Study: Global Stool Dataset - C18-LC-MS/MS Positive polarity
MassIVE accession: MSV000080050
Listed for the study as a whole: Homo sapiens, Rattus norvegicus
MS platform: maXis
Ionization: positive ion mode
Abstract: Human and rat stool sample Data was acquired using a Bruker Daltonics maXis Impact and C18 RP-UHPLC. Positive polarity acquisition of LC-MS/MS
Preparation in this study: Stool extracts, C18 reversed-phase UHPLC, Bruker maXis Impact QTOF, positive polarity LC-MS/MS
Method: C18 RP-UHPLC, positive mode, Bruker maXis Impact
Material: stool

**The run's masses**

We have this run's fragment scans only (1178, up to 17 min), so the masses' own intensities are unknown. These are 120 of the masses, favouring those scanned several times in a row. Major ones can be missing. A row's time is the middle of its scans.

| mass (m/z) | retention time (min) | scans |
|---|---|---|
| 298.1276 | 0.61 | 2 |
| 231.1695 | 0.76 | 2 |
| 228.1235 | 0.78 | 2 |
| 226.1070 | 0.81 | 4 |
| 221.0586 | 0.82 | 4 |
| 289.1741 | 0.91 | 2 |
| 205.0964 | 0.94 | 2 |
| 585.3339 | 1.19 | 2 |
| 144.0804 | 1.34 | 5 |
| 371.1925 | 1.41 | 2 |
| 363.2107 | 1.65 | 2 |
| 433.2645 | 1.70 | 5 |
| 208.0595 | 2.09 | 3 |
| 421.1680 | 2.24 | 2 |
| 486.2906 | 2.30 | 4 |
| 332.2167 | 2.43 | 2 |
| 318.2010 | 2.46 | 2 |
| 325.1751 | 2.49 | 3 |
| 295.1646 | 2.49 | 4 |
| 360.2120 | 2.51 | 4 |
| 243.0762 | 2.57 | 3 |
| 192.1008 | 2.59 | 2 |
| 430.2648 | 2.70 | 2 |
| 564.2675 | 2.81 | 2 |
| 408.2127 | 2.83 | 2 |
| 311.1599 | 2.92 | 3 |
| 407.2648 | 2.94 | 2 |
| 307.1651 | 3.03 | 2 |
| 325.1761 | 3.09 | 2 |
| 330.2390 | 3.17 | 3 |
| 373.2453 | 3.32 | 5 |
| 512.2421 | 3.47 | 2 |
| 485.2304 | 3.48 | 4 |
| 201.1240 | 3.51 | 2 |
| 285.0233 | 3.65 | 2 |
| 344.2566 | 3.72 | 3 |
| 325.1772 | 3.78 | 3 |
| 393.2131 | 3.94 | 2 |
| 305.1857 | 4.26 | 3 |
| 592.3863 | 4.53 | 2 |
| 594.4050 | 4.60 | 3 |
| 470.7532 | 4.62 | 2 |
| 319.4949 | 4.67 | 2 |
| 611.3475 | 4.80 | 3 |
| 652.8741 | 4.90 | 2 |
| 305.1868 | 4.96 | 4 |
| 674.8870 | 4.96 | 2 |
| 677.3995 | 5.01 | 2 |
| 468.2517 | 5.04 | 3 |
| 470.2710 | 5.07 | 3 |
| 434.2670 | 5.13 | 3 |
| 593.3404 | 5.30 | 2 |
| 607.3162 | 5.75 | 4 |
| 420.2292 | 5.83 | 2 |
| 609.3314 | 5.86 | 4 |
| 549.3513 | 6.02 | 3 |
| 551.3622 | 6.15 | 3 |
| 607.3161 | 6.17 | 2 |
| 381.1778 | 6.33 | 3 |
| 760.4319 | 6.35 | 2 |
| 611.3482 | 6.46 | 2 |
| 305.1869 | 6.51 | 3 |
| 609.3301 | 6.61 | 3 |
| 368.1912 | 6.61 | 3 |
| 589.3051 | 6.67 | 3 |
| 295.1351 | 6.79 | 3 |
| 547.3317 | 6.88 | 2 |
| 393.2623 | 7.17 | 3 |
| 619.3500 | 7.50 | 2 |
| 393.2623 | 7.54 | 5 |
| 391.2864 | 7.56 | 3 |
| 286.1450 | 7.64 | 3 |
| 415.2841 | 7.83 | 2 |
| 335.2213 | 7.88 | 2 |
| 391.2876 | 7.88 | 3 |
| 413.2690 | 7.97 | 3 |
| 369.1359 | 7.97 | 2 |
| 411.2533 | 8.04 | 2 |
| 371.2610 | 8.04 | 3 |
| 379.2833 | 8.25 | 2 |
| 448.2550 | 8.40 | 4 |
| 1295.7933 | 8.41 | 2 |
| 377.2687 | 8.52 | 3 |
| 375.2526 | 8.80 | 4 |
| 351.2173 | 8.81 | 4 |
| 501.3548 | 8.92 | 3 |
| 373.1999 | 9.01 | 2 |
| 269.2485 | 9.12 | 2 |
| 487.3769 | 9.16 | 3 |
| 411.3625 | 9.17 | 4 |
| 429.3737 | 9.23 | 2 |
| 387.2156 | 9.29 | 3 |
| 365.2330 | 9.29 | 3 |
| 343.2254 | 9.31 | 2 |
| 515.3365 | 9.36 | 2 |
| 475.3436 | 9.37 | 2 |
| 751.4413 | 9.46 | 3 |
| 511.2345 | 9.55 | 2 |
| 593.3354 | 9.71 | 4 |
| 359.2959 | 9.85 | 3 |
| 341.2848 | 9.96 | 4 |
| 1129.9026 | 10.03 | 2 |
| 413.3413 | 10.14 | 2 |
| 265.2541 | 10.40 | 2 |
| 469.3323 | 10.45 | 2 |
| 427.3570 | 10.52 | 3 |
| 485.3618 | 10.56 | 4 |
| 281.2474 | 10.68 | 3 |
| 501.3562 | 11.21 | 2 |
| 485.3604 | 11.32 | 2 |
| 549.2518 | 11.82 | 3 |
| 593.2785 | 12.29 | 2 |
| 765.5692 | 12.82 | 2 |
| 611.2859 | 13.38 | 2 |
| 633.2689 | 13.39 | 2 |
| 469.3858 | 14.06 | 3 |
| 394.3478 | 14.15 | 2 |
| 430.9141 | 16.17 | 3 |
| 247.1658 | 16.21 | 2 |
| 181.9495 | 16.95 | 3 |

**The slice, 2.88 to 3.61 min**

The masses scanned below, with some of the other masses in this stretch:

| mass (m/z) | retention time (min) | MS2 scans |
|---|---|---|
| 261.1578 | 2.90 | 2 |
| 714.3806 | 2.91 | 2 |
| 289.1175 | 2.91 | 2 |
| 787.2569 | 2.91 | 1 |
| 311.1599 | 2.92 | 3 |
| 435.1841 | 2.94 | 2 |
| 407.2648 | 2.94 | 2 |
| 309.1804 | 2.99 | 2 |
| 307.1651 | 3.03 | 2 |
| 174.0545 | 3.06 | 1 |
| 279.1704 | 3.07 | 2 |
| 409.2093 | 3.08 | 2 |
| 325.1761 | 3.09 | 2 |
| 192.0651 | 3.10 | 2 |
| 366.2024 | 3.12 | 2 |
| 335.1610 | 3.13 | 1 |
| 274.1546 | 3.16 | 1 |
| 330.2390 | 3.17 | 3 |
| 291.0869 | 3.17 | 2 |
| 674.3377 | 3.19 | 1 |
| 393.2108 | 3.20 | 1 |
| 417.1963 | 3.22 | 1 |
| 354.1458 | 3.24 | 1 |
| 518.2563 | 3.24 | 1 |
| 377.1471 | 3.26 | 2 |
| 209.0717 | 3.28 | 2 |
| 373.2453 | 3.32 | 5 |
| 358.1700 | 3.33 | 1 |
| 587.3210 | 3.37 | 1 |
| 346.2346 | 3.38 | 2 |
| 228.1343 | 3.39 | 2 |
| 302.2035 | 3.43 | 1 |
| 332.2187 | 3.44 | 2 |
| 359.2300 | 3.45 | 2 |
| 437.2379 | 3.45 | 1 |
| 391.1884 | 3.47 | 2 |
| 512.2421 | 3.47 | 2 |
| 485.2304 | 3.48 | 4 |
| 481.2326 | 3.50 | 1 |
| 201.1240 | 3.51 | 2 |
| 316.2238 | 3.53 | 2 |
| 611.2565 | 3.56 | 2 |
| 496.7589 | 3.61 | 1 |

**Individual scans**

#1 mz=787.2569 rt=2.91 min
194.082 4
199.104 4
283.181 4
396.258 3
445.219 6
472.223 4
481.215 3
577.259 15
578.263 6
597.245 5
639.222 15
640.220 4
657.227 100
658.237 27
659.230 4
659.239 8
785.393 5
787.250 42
Best ion formula, uncertain: C31H44N6O16P+.

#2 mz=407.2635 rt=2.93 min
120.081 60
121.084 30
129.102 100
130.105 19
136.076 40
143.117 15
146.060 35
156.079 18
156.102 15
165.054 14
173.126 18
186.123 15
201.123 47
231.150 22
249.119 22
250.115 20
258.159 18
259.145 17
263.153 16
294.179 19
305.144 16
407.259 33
Ion C21H35N4O4+, likely [M+H]+ of C21H34N4O4; structure open. This scan alone may not settle the call. (p = 0.74).
Structure candidates for C21H34N4O4 [M+H]+, most likely first: Lys-Phe-Leu, CC(C)CC(NC(=O)C(Cc1ccccc1)NC(=O)C(N)CCCCN)C(=O)O (0.15); Lys-Phe-Ile, CCC(C)C(NC(=O)C(Cc1ccccc1)NC(=O)C(N)CCCCN)C(=O)O (0.06); not listed (0.79)
Annotated peaks: 294.179: C15H24N3O3+; 259.145: C15H19N2O2+; 258.159: C15H20N3O+; 231.150: C14H19N2O+; 201.123: C9H17N2O3+; 186.123: C8H16N3O2+; 165.054: C9H9O3+; 156.102: C8H14NO2+; 146.060: C9H8NO+; 143.117: C7H15N2O+; 136.076: C8H10NO+; 129.102: C6H13N2O+; 120.081: C8H10N+

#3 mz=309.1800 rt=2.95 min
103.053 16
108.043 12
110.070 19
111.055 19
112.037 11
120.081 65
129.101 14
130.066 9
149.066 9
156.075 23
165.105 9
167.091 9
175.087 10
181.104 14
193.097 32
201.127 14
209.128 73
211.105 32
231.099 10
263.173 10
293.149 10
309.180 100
Best ion formula, uncertain: C16H25N2O4+. This scan alone may not settle the call. (p = 0.68).
Annotated peaks: 309.180: C16H25N2O4+ (precursor); 293.149: C15H21N2O4+ (CH4 lost); 263.173: C15H23N2O2+ (CH2O2 lost); 231.099: C14H15O3+; 209.128: C11H17N2O2+; 201.127: C14H17O+; 193.097: C10H13N2O2+; 175.087: C10H11N2O+; 130.066: C9H8N+; 129.101: C6H13N2O+; 120.081: C8H10N+; 111.055: C5H7N2O+; 103.053: C8H7+

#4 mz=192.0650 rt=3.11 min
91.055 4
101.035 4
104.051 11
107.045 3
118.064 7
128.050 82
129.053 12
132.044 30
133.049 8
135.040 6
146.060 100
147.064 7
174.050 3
Likely (2-oxo-2,3-dihydro-1H-indol-3-yl)acetic acid, O=C(O)CC1C(O)=Nc2ccccc21 (C10H9NO3, [M+H]+). (p = 0.86). Class: Indoles and derivatives.
Structure candidates for C10H9NO3 [M+H]+, most likely first: (2-oxo-2,3-dihydro-1H-indol-3-yl)acetic acid, O=C(O)CC1C(O)=Nc2ccccc21 (0.86); not listed (0.14)
Annotated peaks: 146.060: C9H8NO+ (CH2O2 lost); 132.044: C8H6NO+ (C2H4O2 lost); 128.050: C9H6N+ (CH2O2 + H2O lost); 118.064: C8H8N+ (C2H2O3 lost); 104.051: C7H6N+ (C3H4O3 lost)

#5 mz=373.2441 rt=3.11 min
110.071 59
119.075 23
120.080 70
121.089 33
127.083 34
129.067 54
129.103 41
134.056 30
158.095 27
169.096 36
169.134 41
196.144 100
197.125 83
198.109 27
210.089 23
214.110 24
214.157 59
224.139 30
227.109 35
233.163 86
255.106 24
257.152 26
Ion C17H33N4O5+, likely [M+H]+ of C17H32N4O5; structure open. This scan alone may not settle the call. (p = 0.81).
Annotated peaks: 257.152: C12H21N2O4+; 224.139: C11H18N3O2+; 198.109: C5H16N3O5+; 197.125: C5H17N4O4+; 196.144: C10H18N3O+; 169.134: C9H17N2O+; 169.096: C8H13N2O2+; 158.095: C11H12N+; 134.056: C3H8N3O3+; 129.103: C6H13N2O+; 129.067: C5H9N2O2+; 120.080: C8H10N+; 110.071: C5H8N3+

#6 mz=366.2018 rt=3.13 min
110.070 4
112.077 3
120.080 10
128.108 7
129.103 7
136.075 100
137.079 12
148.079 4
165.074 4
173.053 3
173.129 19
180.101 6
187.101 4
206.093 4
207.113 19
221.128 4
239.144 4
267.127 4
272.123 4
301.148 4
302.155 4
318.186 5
Ion C18H28N3O5+, likely [M+H]+ of C18H27N3O5; structure open. (p = 0.93).
Structure candidates for C18H27N3O5 [M+H]+, most likely first: Ala-Tyr-Leu, CC(C)CC(NC(=O)C(Cc1ccc(O)cc1)NC(=O)C(C)N)C(=O)O (0.05); Ala-Tyr-Ile, CCC(C)C(NC(=O)C(Cc1ccc(O)cc1)NC(=O)C(C)N)C(=O)O (0.04); Tyr-Ala-Leu, CC(C)CC(NC(=O)C(C)NC(=O)C(N)Cc1ccc(O)cc1)C(=O)O (0.04); not listed (0.87)
Annotated peaks: 272.123: C11H18N3O5+ (C7H10 lost); 221.128: C12H17N2O2+; 207.113: C11H15N2O2+; 206.093: C10H12N3O2+; 180.101: C10H14NO2+; 173.129: C8H17N2O2+; 136.075: C8H10NO+; 129.103: C6H13N2O+; 128.108: C7H14NO+; 120.080: C8H10N+; 110.070: C5H8N3+

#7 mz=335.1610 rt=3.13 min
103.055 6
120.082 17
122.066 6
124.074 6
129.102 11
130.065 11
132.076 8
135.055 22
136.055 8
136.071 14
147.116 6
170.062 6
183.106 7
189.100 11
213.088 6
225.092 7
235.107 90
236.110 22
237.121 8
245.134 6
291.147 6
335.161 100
Best ion formula, uncertain: C17H23N2O5+. This scan alone may not settle the call. (p = 0.72).
Annotated peaks: 335.161: C17H23N2O5+ (precursor); 237.121: C12H17N2O3+ (C5H6O2 lost); 235.107: C12H15N2O3+; 225.092: C15H13O2+; 213.088: C9H13N2O4+; 147.116: C11H15+; 135.055: C7H7N2O+; 130.065: C9H8N+; 129.102: C6H13N2O+; 124.074: C7H10NO+; 120.082: C8H10N+; 103.055: C8H7+

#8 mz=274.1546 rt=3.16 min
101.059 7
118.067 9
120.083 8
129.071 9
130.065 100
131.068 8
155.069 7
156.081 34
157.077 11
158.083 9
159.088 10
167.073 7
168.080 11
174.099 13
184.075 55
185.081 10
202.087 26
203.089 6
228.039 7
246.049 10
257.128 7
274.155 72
Probably not a sample metabolite as such: calcium adduct ion, CaC9H27N2O3Na+. (p = 0.50)

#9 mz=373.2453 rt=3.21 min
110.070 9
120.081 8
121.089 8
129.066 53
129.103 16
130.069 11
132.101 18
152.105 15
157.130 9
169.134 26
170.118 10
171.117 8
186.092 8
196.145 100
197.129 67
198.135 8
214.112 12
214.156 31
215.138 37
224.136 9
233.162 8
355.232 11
[M+H]+ of C17H32N4O5; a weak lead is Gln-Ile-Leu, CCC(C)C(NC(=O)C(N)CCC(N)=O)C(=O)NC(CC(C)C)C(=O)O or something close to it. (p = 0.50).
Annotated peaks: 355.232: C17H31N4O4+ (H2O lost); 233.162: C9H21N4O3+; 215.138: C10H19N2O3+; 214.156: C10H20N3O2+; 197.129: C10H17N2O2+; 196.145: C10H18N3O+; 186.092: C12H12NO+; 171.117: C13H15+; 170.118: C9H16NO2+; 169.134: C9H17N2O+; 132.101: C6H14NO2+; 129.103: C6H13N2O+; 129.066: C5H9N2O2+; 120.081: C8H10N+; 110.070: C5H8N3+

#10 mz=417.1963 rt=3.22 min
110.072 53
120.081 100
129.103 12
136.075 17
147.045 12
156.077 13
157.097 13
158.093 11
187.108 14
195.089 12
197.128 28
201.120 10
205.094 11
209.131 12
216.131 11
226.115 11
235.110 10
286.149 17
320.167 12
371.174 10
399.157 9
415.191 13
Tentative formulas, best first: C21H29N4O3S+ 0.08. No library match.

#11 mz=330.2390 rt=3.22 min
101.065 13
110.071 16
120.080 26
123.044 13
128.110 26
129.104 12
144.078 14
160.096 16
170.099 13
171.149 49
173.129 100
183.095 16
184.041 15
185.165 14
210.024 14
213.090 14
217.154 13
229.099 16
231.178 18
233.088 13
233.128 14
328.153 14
Composition C16H32N3O4+; not identified further. This scan alone may not settle the call. Some main peaks are unassigned, so the spectrum may be mixed.

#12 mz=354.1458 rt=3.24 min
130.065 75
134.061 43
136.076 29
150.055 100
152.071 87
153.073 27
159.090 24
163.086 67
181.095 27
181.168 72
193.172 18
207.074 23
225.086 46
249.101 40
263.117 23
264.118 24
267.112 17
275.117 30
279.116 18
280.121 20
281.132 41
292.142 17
Ion C19H20N3O4+, likely [M+H]+ of C19H19N3O4; structure open. This scan alone may not settle the call. (p = 0.82).
Structure candidates for C19H19N3O4 [M+H]+, most likely first: Cc1ncc(CO)c(C2NC(C(=O)O)Cc3c2[nH]c2ccccc32)c1O (0.37); Cc1ncc(CO)c(C=NC(Cc2c[nH]c3ccccc23)C(=O)O)c1O (0.07); O=C(O)C1=CC(=CC=NC(Cc2c[nH]c3ccccc23)C(=O)O)CCN1 (0.03); not listed (0.53)
Annotated peaks: 275.117: C18H15N2O+ (CH5NO3 lost); 267.112: C16H15N2O2+ (C3H5NO2 lost); 263.117: C17H15N2O+ (C2H5NO3 lost); 249.101: C16H13N2O+; 225.086: C10H13N2O4+; 163.086: C9H11N2O+; 159.090: C10H11N2+; 152.071: C8H10NO2+; 150.055: C8H8NO2+; 136.076: C8H10NO+; 134.061: C8H8NO+; 130.065: C9H8N+

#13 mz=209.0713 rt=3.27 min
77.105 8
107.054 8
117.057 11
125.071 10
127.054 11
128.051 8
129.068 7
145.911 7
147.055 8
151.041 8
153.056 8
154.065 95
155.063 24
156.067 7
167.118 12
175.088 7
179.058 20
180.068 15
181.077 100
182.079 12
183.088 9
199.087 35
Best ion formula, uncertain: C13H9N2O+. (p = 0.55).
Annotated peaks: 181.077: C12H9N2+ (CO lost); 154.065: C11H8N+ (C2HNO lost); 128.051: C9H6N+ (C4H3NO lost); 127.054: C10H7+ (C3H2N2O lost)

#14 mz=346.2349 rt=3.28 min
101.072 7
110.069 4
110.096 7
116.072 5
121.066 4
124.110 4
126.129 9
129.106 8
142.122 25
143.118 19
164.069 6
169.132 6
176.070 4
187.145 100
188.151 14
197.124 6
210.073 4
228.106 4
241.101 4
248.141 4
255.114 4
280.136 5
Best ion formula, uncertain: C21H32NO3+. This scan alone may not settle the call. Some main peaks are unassigned, so the spectrum may be mixed.

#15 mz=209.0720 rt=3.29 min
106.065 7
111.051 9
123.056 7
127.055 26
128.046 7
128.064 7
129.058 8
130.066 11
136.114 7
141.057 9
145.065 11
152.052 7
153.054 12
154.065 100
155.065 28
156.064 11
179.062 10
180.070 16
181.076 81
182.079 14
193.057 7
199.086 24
Ion C13H9N2O+, likely [M+H]+ of C13H8N2O; structure open. (p = 0.82).
Annotated peaks: 181.076: C12H9N2+ (CO lost); 179.062: C12H7N2+ (CH2O lost); 154.065: C11H8N+ (C2HNO lost); 127.055: C10H7+ (C3H2N2O lost)

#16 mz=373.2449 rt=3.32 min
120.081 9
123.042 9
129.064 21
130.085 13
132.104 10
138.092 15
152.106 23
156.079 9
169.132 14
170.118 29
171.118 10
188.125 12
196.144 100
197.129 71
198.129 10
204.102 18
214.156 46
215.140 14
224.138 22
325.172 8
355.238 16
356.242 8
Ion C17H33N4O5+, likely [M+H]+ of C17H32N4O5; structure open. (p = 0.82).
Annotated peaks: 355.238: C17H31N4O4+ (H2O lost); 224.138: C11H18N3O2+; 215.140: C10H19N2O3+; 214.156: C10H20N3O2+; 204.102: C12H14NO2+; 198.129: C14H16N+; 197.129: C10H17N2O2+; 196.144: C10H18N3O+; 170.118: C9H16NO2+; 169.132: C9H17N2O+; 152.106: C9H14NO+; 138.092: C8H12NO+; 132.104: C6H14NO2+; 130.085: C6H12NO2+; 120.081: C8H10N+

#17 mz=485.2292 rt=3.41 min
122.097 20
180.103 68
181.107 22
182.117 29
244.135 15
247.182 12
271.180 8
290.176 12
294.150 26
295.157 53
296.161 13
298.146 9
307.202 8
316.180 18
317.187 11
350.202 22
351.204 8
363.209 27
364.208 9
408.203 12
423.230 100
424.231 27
Fragments with one fitting formula: 122.097 C8H12N+. Tentative formulas, best first: C26H33N2O7+ 0.12. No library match.

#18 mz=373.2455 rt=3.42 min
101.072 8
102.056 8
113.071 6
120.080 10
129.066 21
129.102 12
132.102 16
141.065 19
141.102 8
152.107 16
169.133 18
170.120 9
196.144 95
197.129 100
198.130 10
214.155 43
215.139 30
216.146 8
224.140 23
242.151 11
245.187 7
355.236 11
[M+H]+ of C17H32N4O5; a weak lead is Gln-Ile-Leu, CCC(C)C(NC(=O)C(N)CCC(N)=O)C(=O)NC(CC(C)C)C(=O)O or something close to it. (p = 0.51).
Annotated peaks: 355.236: C17H31N4O4+ (H2O lost); 245.187: C12H25N2O3+; 242.151: C11H20N3O3+; 224.140: C11H18N3O2+; 215.139: C10H19N2O3+; 214.155: C10H20N3O2+; 197.129: C10H17N2O2+; 196.144: C10H18N3O+; 169.133: C9H17N2O+; 152.107: C9H14NO+; 141.102: C7H13N2O+; 141.065: C6H9N2O2+; 132.102: C6H14NO2+; 129.102: C6H13N2O+; 129.066: C5H9N2O2+; 120.080: C8H10N+; 113.071: C5H9N2O+; 102.056: C4H8NO2+; 101.072: C4H9N2O+

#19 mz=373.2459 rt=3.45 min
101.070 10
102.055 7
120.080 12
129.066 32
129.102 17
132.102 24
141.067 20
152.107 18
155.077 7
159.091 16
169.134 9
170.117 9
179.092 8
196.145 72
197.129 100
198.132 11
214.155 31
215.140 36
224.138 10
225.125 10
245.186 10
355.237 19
[M+H]+ of C17H32N4O5; a weak lead is Gln-Ile-Leu, CCC(C)C(NC(=O)C(N)CCC(N)=O)C(=O)NC(CC(C)C)C(=O)O or something close to it. (p = 0.51).
Annotated peaks: 355.237: C17H31N4O4+ (H2O lost); 245.186: C12H25N2O3+; 225.125: C11H17N2O3+; 224.138: C11H18N3O2+; 215.140: C10H19N2O3+; 214.155: C10H20N3O2+; 197.129: C10H17N2O2+; 196.145: C10H18N3O+; 170.117: C9H16NO2+; 169.134: C9H17N2O+; 159.091: C10H11N2+; 152.107: C9H14NO+; 141.067: C6H9N2O2+; 132.102: C6H14NO2+; 129.102: C6H13N2O+; 129.066: C5H9N2O2+; 120.080: C8H10N+; 102.055: C4H8NO2+; 101.070: C4H9N2O+

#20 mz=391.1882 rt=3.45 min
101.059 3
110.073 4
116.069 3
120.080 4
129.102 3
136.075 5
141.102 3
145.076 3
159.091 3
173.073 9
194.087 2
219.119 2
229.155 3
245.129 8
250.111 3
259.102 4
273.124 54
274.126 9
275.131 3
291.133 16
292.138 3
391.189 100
Precursor loses C6H10O4 to 245.129. Tentative formulas, best first: C20H27N2O6+ 0.41. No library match.

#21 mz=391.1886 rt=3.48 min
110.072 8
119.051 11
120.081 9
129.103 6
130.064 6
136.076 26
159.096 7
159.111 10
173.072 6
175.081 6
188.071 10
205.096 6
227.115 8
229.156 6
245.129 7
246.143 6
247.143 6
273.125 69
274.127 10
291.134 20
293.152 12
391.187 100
Precursor loses C6H10O4 to 245.129. Formula: undetermined. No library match.

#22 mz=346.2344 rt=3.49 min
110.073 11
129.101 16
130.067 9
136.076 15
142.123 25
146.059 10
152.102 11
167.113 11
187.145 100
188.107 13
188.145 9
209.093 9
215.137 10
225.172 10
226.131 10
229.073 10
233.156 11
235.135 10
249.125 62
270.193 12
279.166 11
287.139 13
Ion C16H32N3O5+, likely [M+H]+ of C16H31N3O5; structure open. (p = 0.90). Class: Polypeptides. This scan alone may not settle the call.
Structure candidates for C16H31N3O5 [M+H]+, most likely first: Thr-Ile-Leu, CCC(C)C(NC(=O)C(N)C(C)O)C(=O)NC(CC(C)C)C(=O)O (0.09); Thr-Ile-Ile, CCC(C)C(NC(=O)C(NC(=O)C(N)C(C)O)C(C)CC)C(=O)O (0.07); Thr-Leu-Ile, CCC(C)C(NC(=O)C(CC(C)C)NC(=O)C(N)C(C)O)C(=O)O (0.05); Thr-Leu-Leu, CC(C)CC(NC(=O)C(CC(C)C)NC(=O)C(N)C(C)O)C(=O)O (0.04); not listed (0.75)
Annotated peaks: 235.135: C14H19O3+; 233.156: C15H21O2+; 215.137: C10H19N2O3+; 188.107: C12H14NO+; 187.145: C9H19N2O2+; 152.102: C4H14N3O3+; 146.059: C9H8NO+; 142.123: C8H16NO+; 136.076: C8H10NO+; 130.067: C9H8N+; 129.101: C6H13N2O+

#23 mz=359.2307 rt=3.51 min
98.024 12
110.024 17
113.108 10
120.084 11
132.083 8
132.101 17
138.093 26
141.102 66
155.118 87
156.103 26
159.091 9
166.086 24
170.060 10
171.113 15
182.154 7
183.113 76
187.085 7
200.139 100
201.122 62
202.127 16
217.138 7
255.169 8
[M+H]+ of C16H30N4O5; a weak lead is Asn-Ile-Leu, CCC(C)C(NC(=O)C(N)CC(N)=O)C(=O)NC(CC(C)C)C(=O)O or something close to it. (p = 0.52). Class: Polypeptides.
Annotated peaks: 201.122: C9H17N2O3+; 200.139: C9H18N3O2+; 187.085: C11H11N2O+; 183.113: C9H15N2O2+; 182.154: C11H20NO+; 171.113: C8H15N2O2+; 170.060: C11H8NO+; 166.086: C9H12NO2+; 159.091: C10H11N2+; 156.103: C8H14NO2+; 155.118: C8H15N2O+; 141.102: C7H13N2O+; 132.101: C6H14NO2+; 132.083: C9H10N+; 113.108: C6H13N2+; 110.024: C5H4NO2+; 98.024: C4H4NO2+

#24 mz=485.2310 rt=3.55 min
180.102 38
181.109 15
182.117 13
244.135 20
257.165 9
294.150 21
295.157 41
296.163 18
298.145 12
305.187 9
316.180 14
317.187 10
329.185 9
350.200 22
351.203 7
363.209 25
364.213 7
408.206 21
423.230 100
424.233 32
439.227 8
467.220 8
Tentative formulas, best first: C26H33N2O7+ 0.46; C23H37N2O7S+ 0.09. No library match.

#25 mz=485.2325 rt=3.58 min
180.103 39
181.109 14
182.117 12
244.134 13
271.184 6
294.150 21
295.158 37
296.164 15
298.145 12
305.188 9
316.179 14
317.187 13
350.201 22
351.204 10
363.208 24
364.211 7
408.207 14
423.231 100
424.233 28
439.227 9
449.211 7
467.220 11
Precursor loses H2O to 467.220. Tentative formulas, best first: C26H33N2O7+ 0.31; C23H37N2O7S+ 0.19. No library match.

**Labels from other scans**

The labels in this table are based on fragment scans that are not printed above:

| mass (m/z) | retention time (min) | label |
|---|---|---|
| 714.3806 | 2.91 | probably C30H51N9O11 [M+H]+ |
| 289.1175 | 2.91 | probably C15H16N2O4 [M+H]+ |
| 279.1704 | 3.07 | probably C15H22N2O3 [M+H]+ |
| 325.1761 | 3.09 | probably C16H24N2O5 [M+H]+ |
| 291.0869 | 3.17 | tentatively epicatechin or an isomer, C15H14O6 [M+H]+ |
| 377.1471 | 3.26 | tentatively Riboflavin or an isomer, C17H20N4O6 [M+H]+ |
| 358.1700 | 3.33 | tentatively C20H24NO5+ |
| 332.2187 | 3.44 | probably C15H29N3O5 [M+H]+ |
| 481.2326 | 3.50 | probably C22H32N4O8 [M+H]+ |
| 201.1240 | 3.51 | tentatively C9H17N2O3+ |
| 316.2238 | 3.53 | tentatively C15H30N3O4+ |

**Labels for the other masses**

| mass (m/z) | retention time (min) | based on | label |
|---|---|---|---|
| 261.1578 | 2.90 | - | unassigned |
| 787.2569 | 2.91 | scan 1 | tentatively C31H44N6O16P+ |
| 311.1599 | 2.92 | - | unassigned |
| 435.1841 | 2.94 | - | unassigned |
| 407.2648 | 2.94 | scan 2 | probably C21H34N4O4 [M+H]+ |
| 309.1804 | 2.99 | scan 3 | tentatively C16H25N2O4+ |
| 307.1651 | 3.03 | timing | probably [M+H-H2O]+ of the molecule that gives 325.1761 (C16H24N2O5) |
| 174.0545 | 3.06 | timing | probably [M+H-H2O]+ of the molecule that gives 192.0651 (likely (2-oxo-2,3-dihydro-1H-indol-3-yl)acetic acid) |
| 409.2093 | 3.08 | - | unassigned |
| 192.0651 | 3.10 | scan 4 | likely (2-oxo-2,3-dihydro-1H-indol-3-yl)acetic acid, C10H9NO3 [M+H]+ |
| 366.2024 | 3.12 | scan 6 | probably C18H27N3O5 [M+H]+ |
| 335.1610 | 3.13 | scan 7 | tentatively C17H23N2O5+ |
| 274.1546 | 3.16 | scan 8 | probably a calcium adduct ion |
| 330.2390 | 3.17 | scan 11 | probably C16H32N3O4+ (the spectrum may be mixed) |
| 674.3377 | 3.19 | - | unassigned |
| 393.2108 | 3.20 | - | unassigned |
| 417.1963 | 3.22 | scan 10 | unassigned |
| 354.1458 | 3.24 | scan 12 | probably C19H19N3O4 [M+H]+ |
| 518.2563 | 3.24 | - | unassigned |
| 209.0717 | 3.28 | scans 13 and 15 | probably C13H8N2O [M+H]+ |
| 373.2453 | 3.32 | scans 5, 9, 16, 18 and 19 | tentatively Gln-Ile-Leu or an isomer, C17H32N4O5 [M+H]+ |
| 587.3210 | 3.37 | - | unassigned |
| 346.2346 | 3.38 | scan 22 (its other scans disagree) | probably C16H31N3O5 [M+H]+ |
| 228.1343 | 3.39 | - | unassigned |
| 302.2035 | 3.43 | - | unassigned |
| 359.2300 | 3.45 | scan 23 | tentatively Asn-Ile-Leu or an isomer, C16H30N4O5 [M+H]+ |
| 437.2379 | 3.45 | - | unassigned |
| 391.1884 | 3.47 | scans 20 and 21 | unassigned |
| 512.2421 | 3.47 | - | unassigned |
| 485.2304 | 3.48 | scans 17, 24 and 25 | unassigned |
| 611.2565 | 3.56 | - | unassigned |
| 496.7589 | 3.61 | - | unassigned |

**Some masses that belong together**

- At 3.09 min, 2 masses probably come from one molecule, C16H24N2O5: 325.1761 [M+H]+ and 307.1651 [M+H-H2O]+.
- At 3.10 min, 2 masses probably come from one molecule, likely (2-oxo-2,3-dihydro-1H-indol-3-yl)acetic acid (C10H9NO3): 192.0651 [M+H]+ and 174.0545 [M+H-H2O]+.